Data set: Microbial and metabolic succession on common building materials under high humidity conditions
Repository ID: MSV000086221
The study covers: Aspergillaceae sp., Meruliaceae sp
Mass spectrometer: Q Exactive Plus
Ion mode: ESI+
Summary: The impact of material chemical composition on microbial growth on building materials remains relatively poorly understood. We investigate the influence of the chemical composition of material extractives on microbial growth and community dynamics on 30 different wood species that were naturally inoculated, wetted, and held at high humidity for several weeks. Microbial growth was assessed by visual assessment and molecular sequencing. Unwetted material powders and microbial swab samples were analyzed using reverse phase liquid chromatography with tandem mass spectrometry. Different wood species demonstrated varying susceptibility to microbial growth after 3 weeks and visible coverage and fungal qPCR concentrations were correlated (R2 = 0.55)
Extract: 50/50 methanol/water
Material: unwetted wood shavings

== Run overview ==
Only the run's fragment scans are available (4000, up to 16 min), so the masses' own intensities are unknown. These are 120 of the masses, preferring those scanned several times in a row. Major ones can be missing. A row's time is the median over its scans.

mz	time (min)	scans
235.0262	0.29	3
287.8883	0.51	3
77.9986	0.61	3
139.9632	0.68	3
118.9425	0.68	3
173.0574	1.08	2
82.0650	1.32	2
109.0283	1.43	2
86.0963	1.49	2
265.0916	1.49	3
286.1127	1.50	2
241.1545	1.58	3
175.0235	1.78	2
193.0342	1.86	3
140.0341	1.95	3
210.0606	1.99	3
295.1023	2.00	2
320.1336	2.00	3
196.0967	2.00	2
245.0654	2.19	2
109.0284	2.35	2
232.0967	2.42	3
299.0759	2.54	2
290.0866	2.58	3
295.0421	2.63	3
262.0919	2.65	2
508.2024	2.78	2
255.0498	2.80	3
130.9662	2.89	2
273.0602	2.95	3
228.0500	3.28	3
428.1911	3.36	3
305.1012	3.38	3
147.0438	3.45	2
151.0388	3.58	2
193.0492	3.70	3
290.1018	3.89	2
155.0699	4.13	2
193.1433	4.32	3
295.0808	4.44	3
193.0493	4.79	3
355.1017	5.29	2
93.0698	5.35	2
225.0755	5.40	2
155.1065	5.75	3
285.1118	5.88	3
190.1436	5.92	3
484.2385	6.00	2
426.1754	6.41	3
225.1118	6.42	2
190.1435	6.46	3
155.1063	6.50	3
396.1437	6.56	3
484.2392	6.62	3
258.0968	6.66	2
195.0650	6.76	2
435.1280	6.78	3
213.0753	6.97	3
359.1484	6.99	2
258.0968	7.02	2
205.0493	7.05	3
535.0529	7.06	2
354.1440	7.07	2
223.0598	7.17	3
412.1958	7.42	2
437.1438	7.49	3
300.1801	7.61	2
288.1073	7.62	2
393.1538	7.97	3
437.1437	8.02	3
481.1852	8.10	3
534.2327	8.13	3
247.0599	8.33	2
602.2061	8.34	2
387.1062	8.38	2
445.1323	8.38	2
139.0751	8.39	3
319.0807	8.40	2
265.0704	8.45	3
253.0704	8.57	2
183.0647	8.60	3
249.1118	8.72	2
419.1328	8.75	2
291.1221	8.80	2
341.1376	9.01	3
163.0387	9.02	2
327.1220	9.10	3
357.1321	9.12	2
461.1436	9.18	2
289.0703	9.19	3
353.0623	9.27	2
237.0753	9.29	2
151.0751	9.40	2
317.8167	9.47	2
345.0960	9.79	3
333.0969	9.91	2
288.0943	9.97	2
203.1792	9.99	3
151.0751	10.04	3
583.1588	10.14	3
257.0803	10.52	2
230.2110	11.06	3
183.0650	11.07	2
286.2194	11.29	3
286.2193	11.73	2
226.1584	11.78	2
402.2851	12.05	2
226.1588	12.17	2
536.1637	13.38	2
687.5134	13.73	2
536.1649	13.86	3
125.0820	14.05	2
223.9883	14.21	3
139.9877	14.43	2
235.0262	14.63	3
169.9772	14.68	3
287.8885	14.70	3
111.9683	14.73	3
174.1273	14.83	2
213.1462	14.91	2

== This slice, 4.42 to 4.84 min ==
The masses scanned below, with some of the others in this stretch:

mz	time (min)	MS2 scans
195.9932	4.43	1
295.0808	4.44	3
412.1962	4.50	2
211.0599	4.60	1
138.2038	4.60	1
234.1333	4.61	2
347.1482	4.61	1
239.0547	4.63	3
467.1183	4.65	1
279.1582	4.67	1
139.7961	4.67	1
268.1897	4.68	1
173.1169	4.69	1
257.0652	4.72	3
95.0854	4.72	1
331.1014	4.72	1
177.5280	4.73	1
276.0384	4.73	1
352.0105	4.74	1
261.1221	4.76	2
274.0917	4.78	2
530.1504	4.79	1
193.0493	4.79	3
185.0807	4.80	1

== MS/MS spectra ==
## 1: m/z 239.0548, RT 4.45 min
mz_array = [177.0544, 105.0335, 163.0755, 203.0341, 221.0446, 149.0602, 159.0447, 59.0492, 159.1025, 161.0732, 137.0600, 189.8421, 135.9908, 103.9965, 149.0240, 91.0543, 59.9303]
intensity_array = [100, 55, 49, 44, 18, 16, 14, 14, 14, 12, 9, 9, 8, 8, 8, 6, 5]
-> Ion C11H11O6+, likely [M+H]+ of C11H10O6; structure open. Estimated probability 0.94.
Annotated peaks: 59.0492 = C3H7O+; 91.0543 = C7H7+; 105.0335 = C7H5O+; 137.0600 = C8H9O2+; 149.0240 = C8H5O3+ loss of C3H6O3; 149.0602 = C9H9O2+ loss of C2H2O4; 159.0447 = C10H7O2+ loss of CH4O4; 177.0544 = C10H9O3+ loss of CH2O3; 203.0341 = C11H7O4+ loss of 2 H2O; 221.0446 = C11H9O5+ loss of H2O
Structure candidates for C11H10O6 [M+H]+, most likely first: 2-benzoyl-2-hydroxybutanedioic acid, O=C(O)CC(O)(C(=O)O)C(=O)c1ccccc1 14%; not listed 86%

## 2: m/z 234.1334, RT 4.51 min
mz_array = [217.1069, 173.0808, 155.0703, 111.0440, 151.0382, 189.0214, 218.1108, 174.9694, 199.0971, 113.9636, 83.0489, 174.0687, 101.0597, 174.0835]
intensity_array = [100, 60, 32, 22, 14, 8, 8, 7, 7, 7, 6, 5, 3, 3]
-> Ion formula C10H20NO5+; adduct and structure open. Estimated probability 1.00.
Annotated peaks: 83.0489 = C5H7O+; 111.0440 = C6H7O2+; 155.0703 = C8H11O3+; 173.0808 = C8H13O4+ loss of C2H7NO; 199.0971 = C10H15O4+ loss of H2O + NH3; 217.1069 = C10H17O5+ loss of NH3

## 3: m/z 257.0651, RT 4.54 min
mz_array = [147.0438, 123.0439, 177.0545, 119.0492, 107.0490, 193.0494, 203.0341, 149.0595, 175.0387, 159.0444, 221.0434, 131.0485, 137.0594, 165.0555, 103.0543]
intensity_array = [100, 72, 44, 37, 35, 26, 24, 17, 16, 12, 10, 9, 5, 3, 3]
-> Ion C11H13O7+, likely [M+H]+ of C11H12O7; structure open. Estimated probability 0.94.
Annotated peaks: 107.0490 = C7H7O+; 119.0492 = C8H7O+; 123.0439 = C7H7O2+; 131.0485 = C9H7O+; 137.0594 = C8H9O2+; 147.0438 = C9H7O2+; 149.0595 = C9H9O2+; 159.0444 = C10H7O2+; 175.0387 = C10H7O3+; 177.0545 = C10H9O3+ loss of CH4O4; 193.0494 = C10H9O4+ loss of CH2O2 + H2O; 203.0341 = C11H7O4+ loss of 3 H2O; 221.0434 = C11H9O5+ loss of 2 H2O
Structure candidates for C11H12O7 [M+H]+, most likely first: 2-[(3,4-dihydroxyphenyl)methyl]-2-hydroxybutanedioic acid, O=C(O)CC(O)(Cc1ccc(O)c(O)c1)C(=O)O 23%; Piscidic Acid, O=C(O)C(O)C(O)(Cc1ccc(O)cc1)C(=O)O 8%; not listed 69%

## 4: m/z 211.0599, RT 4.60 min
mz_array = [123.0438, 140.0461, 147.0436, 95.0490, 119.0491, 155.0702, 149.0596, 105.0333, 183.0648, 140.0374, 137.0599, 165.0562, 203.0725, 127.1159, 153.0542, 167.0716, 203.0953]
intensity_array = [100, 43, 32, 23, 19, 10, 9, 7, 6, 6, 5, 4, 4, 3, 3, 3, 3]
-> Ion C10H11O5+, likely [M+H]+ of C10H10O5; structure open. Estimated probability 0.93.
Annotated peaks: 95.0490 = C6H7O+; 105.0333 = C7H5O+; 119.0491 = C8H7O+ loss of C2H4O4; 123.0438 = C7H7O2+ loss of C3H4O3; 137.0599 = C8H9O2+ loss of C2H2O3; 140.0461 = C7H8O3+•; 147.0436 = C9H7O2+ loss of CH2O2 + H2O; 149.0596 = C9H9O2+ loss of CH2O3; 155.0702 = C8H11O3+ loss of C2O2; 183.0648 = C9H11O4+ loss of CO
Structure candidates for C10H10O5 [M+H]+, most likely first: 2-(4-hydroxy-3,5-dimethoxyphenyl)-2-oxoacetaldehyde, COc1cc(C(=O)C=O)cc(OC)c1O 10%; COc1cc(C=O)cc(OC)c1OC=O (in silico) 9%; COc1cc(C=O)c(C=O)c(OC)c1O (in silico) 3%; not listed 78%

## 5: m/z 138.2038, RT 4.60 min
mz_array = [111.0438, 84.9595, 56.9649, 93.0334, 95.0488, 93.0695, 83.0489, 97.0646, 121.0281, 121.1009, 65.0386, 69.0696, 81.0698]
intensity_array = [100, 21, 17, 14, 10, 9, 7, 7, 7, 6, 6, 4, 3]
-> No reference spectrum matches. No confident formula.

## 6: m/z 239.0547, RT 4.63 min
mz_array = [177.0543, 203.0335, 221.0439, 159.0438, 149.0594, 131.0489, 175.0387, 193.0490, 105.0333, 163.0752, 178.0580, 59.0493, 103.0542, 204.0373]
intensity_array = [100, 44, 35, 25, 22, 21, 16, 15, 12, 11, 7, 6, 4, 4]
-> Ion C11H11O6+, likely [M+H]+ of C11H10O6; structure open. Estimated probability 0.71.
Annotated peaks: 59.0493 = C3H7O+; 105.0333 = C7H5O+; 131.0489 = C9H7O+; 149.0594 = C9H9O2+ loss of C2H2O4; 159.0438 = C10H7O2+ loss of CH4O4; 175.0387 = C10H7O3+ loss of CH2O2 + H2O; 177.0543 = C10H9O3+ loss of CH2O3; 193.0490 = C10H9O4+ loss of CH2O2; 203.0335 = C11H7O4+ loss of 2 H2O; 221.0439 = C11H9O5+ loss of H2O

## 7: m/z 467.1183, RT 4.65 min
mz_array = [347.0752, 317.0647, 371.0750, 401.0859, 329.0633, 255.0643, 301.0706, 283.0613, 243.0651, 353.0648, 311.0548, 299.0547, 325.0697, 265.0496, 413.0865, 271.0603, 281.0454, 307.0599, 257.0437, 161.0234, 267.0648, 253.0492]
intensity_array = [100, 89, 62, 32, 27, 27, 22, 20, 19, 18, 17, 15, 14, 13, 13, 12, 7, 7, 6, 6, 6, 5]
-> Ion C21H23O12+, likely [M+H]+ of C21H22O12; structure open. Estimated probability 0.99.
Annotated peaks: 161.0234 = C9H5O3+; 243.0651 = C14H11O4+; 253.0492 = C15H9O4+; 255.0643 = C15H11O4+; 257.0437 = C14H9O5+; 267.0648 = C16H11O4+; 271.0603 = C15H11O5+; 299.0547 = C16H11O6+; 301.0706 = C16H13O6+; 307.0599 = C18H11O5+; 317.0647 = C16H13O7+; 325.0697 = C18H13O6+; 347.0752 = C17H15O8+; 353.0648 = C19H13O7+; 371.0750 = C19H15O8+; 401.0859 = C20H17O9+; 413.0865 = C21H17O9+ loss of 3 H2O
Structure candidates for C21H22O12 [M+H]+, most likely first: O=C1c2c(cc(O)c(C3OC(CO)C(O)C(O)C3O)c2O)OC(c2ccc(O)c(O)c2)C1O 7%; O=C(O)C1CC23CC(O)(O1)C(=O)C=C2c1ccc(O)c(C2OC(CO)C(O)C(O)C2O)c1O3 6%; Xeractinol, O=C1c2c(cc(O)c(C3OC(CO)C(O)C(O)C3O)c2O)OC(c2cc(O)cc(O)c2)C1O 3%; not listed 84%

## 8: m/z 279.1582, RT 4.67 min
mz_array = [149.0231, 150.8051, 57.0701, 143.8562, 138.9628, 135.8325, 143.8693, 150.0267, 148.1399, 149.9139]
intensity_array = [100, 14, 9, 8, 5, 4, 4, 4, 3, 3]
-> Ion C16H23O4+, likely [M+H]+ of C16H22O4; structure open. Estimated probability 0.89. Class: Benzene and substituted derivatives.
Annotated peaks: 57.0701 = C4H9+; 149.0231 = C8H5O3+
Structure candidates for C16H22O4 [M+H]+, most likely first: Dibutyl phthalate, CCCCOC(=O)c1ccccc1C(=O)OCCCC 43%; Diisobutyl phthalate, CC(C)COC(=O)c1ccccc1C(=O)OCC(C)C 9%; Octyl hydrogen phthalate, CCCCCCCCOC(=O)c1ccccc1C(=O)O 5%; Butyl isobutyl phthalate, CCCCOC(=O)c1ccccc1C(=O)OCC(C)C 3%; not listed 40%

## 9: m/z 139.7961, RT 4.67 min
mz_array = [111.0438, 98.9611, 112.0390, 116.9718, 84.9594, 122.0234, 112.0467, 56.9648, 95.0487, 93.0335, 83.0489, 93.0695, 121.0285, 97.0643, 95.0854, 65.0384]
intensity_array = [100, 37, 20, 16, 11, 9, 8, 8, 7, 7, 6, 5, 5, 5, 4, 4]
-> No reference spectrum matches. No confident formula.

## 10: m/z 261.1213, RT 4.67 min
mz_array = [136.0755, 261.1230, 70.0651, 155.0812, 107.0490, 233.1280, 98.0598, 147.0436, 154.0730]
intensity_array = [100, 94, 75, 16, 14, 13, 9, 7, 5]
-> [M+H]+ of C14H16N2O3; a weak lead is cyclo(tyrosyl-prolyl), O=C1NC(Cc2ccc(O)cc2)C(=O)N2CCCC12 or something close to it. Estimated probability 0.66.
Annotated peaks: 70.0651 = C4H8N+; 98.0598 = C5H8NO+; 107.0490 = C7H7O+; 136.0755 = C8H10NO+; 147.0436 = C9H7O2+; 155.0812 = C7H11N2O2+; 233.1280 = C13H17N2O2+ loss of CO; 261.1230 = C14H17N2O3+ precursor

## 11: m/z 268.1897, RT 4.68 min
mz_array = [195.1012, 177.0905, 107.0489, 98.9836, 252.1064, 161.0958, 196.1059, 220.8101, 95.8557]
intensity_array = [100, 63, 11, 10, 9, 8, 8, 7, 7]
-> Ion formula C15H26NO3+; adduct and structure open. Estimated probability 0.99.
Annotated peaks: 107.0489 = C7H7O+; 195.1012 = C11H15O3+ loss of C4H11N

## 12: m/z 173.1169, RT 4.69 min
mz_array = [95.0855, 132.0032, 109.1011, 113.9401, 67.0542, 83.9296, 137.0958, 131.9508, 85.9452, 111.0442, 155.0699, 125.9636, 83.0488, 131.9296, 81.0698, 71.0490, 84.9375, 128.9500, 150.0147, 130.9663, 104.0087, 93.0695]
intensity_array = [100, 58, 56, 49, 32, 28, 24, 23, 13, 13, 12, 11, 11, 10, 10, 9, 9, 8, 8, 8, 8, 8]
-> Tentative composition C9H17O3+. This ion alone may not settle the call. Estimated probability 0.81.
Annotated peaks: 67.0542 = C5H7+; 71.0490 = C4H7O+; 81.0698 = C6H9+ loss of C3H8O3; 83.0488 = C5H7O+ loss of C4H10O2; 93.0695 = C7H9+; 95.0855 = C7H11+ loss of C2H6O3; 109.1011 = C8H13+ loss of CH2O2 + H2O; 111.0442 = C6H7O2+; 137.0958 = C9H13O+ loss of 2 H2O

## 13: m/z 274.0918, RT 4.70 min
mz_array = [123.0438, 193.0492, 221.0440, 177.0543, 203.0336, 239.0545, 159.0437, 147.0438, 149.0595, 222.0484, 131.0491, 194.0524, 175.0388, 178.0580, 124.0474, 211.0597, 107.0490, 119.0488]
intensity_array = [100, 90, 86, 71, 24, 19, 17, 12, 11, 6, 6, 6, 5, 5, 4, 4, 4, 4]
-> Ion C11H16NO7+, likely [M+NH4]+ of C11H12O7; structure open. Estimated probability 0.99.
Annotated peaks: 123.0438 = C7H7O2+; 131.0491 = C9H7O+; 147.0438 = C9H7O2+; 149.0595 = C9H9O2+; 159.0437 = C10H7O2+; 175.0388 = C10H7O3+; 177.0543 = C10H9O3+; 193.0492 = C10H9O4+; 203.0336 = C11H7O4+; 211.0597 = C10H11O5+ loss of CH5NO2; 221.0440 = C11H9O5+ loss of 2 H2O + NH3; 239.0545 = C11H11O6+ loss of H2O + NH3
Structure candidates for C11H12O7 [M+NH4]+, most likely first: 2-[(3,4-dihydroxyphenyl)methyl]-2-hydroxybutanedioic acid, O=C(O)CC(O)(Cc1ccc(O)c(O)c1)C(=O)O 23%; not listed 77%

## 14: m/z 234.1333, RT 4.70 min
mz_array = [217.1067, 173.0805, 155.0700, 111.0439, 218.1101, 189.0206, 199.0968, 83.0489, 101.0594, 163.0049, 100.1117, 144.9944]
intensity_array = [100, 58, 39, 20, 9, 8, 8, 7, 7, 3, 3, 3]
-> Ion formula C10H20NO5+; adduct and structure open. Estimated probability 1.00.
Annotated peaks: 83.0489 = C5H7O+; 101.0594 = C5H9O2+; 111.0439 = C6H7O2+; 155.0700 = C8H11O3+; 173.0805 = C8H13O4+ loss of C2H7NO; 199.0968 = C10H15O4+ loss of H2O + NH3; 217.1067 = C10H17O5+ loss of NH3

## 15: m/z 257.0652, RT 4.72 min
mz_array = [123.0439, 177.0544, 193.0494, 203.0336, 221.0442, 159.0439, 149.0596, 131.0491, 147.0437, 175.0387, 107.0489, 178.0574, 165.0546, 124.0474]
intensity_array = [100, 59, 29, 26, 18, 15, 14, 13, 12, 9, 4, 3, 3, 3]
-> Ion formula C11H13O7+; adduct and structure open. Estimated probability 1.00.
Annotated peaks: 123.0439 = C7H7O2+; 131.0491 = C9H7O+; 147.0437 = C9H7O2+; 149.0596 = C9H9O2+; 159.0439 = C10H7O2+; 175.0387 = C10H7O3+; 177.0544 = C10H9O3+ loss of CH4O4; 193.0494 = C10H9O4+ loss of CH2O2 + H2O; 203.0336 = C11H7O4+ loss of 3 H2O; 221.0442 = C11H9O5+ loss of 2 H2O

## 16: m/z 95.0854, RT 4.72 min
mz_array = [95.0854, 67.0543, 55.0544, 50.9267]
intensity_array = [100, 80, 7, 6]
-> Ion formula C7H11+; adduct and structure open. Estimated probability 0.99.
Annotated peaks: 55.0544 = C4H7+ loss of C3H4; 67.0543 = C5H7+ loss of C2H4; 95.0854 = C7H11+ precursor

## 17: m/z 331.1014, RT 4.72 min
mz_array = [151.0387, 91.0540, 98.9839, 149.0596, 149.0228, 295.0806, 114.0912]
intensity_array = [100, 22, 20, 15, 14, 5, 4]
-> Tentative composition C14H19O9+. Estimated probability 0.68.
Annotated peaks: 91.0540 = C7H7+; 149.0228 = C8H5O3+; 149.0596 = C9H9O2+; 151.0387 = C8H7O3+; 295.0806 = C14H15O7+ loss of 2 H2O

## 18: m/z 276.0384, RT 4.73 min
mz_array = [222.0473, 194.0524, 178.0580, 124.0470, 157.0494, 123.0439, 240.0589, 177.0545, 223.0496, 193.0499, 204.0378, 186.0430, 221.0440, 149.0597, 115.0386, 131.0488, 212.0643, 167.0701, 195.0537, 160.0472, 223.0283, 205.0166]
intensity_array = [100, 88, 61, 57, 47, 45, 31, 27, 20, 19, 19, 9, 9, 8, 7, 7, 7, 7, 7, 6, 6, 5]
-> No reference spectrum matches. No confident formula. Fragments with one fitting formula: 123.0439 C7H7O2+, 115.0386 C5H7O3+.

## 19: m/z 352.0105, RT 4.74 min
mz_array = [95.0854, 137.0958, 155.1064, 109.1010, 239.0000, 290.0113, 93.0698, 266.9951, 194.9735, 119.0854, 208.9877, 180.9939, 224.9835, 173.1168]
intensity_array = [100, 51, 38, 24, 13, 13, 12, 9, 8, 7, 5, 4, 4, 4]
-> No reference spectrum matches. No confident formula. Fragments with one fitting formula: 137.0958 C9H13O+, 119.0854 C9H11+, 109.1010 C8H13+, 95.0854 C7H11+, 93.0698 C7H9+.

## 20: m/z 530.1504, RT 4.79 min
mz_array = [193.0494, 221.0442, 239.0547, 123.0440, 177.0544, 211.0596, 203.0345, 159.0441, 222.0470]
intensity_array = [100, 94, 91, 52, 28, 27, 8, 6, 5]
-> Tentative composition C22H28NO14+. This ion alone may not settle the call. Estimated probability 0.63.
Annotated peaks: 123.0440 = C7H7O2+; 159.0441 = C10H7O2+; 177.0544 = C10H9O3+; 193.0494 = C10H9O4+; 203.0345 = C11H7O4+; 211.0596 = C10H11O5+; 221.0442 = C11H9O5+; 239.0547 = C11H11O6+

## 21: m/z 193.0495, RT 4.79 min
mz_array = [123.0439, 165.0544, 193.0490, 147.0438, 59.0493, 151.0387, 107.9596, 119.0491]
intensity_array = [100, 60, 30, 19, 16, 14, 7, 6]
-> Ion formula C10H9O4+; adduct and structure open. Estimated probability 1.00.
Annotated peaks: 119.0491 = C8H7O+ loss of C2H2O3; 123.0439 = C7H7O2+ loss of C3H2O2; 147.0438 = C9H7O2+ loss of CH2O2; 151.0387 = C8H7O3+ loss of C2H2O; 165.0544 = C9H9O3+ loss of CO; 193.0490 = C10H9O4+ precursor

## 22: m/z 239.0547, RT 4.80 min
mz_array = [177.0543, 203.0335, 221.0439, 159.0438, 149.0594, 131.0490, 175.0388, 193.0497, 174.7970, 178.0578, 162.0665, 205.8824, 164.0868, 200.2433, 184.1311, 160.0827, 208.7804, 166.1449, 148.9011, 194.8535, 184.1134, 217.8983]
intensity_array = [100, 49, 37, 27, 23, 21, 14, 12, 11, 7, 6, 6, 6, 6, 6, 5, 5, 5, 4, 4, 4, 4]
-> Ion formula C11H11O6+; adduct and structure open. Estimated probability 1.00.
Annotated peaks: 131.0490 = C9H7O+; 149.0594 = C9H9O2+ loss of C2H2O4; 159.0438 = C10H7O2+ loss of CH4O4; 175.0388 = C10H7O3+ loss of CH2O2 + H2O; 177.0543 = C10H9O3+ loss of CH2O3; 193.0497 = C10H9O4+ loss of CH2O2; 203.0335 = C11H7O4+ loss of 2 H2O; 221.0439 = C11H9O5+ loss of H2O

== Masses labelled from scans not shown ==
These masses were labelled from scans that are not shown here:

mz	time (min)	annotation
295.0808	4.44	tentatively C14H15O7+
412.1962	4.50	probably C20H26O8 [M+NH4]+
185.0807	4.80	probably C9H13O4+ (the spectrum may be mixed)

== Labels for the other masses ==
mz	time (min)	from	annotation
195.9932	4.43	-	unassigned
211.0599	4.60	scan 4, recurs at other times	probably C10H10O5 [M+H]+ (perhaps background, or a peak's tail)
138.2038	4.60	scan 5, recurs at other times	unassigned (perhaps background, or a peak's tail)
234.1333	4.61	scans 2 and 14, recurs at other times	C10H20NO5+ (perhaps background, or a peak's tail)
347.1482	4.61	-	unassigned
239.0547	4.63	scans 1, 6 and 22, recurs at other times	probably C11H10O6 [M+H]+ (perhaps background, or a peak's tail)
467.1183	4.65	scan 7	probably C21H22O12 [M+H]+
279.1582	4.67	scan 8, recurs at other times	probably C16H22O4 [M+H]+ (perhaps background, or a peak's tail)
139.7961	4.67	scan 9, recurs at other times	unassigned (perhaps background, or a peak's tail)
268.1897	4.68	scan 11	C15H26NO3+
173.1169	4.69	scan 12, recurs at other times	tentatively C9H17O3+ (perhaps background, or a peak's tail)
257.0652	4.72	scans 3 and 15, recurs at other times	probably C11H12O7 [M+H]+ (perhaps background, or a peak's tail)
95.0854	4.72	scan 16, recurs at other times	C7H11+ (perhaps background, or a peak's tail)
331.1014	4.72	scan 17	tentatively C14H19O9+
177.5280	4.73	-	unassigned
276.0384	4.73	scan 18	unassigned
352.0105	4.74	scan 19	unassigned
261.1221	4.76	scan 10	tentatively cyclo(tyrosyl-prolyl) or an isomer, C14H16N2O3 [M+H]+
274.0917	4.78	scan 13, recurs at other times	probably C11H12O7 [M+NH4]+ (perhaps background, or a peak's tail)
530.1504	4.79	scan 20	tentatively C22H28NO14+
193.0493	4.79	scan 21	C10H9O4+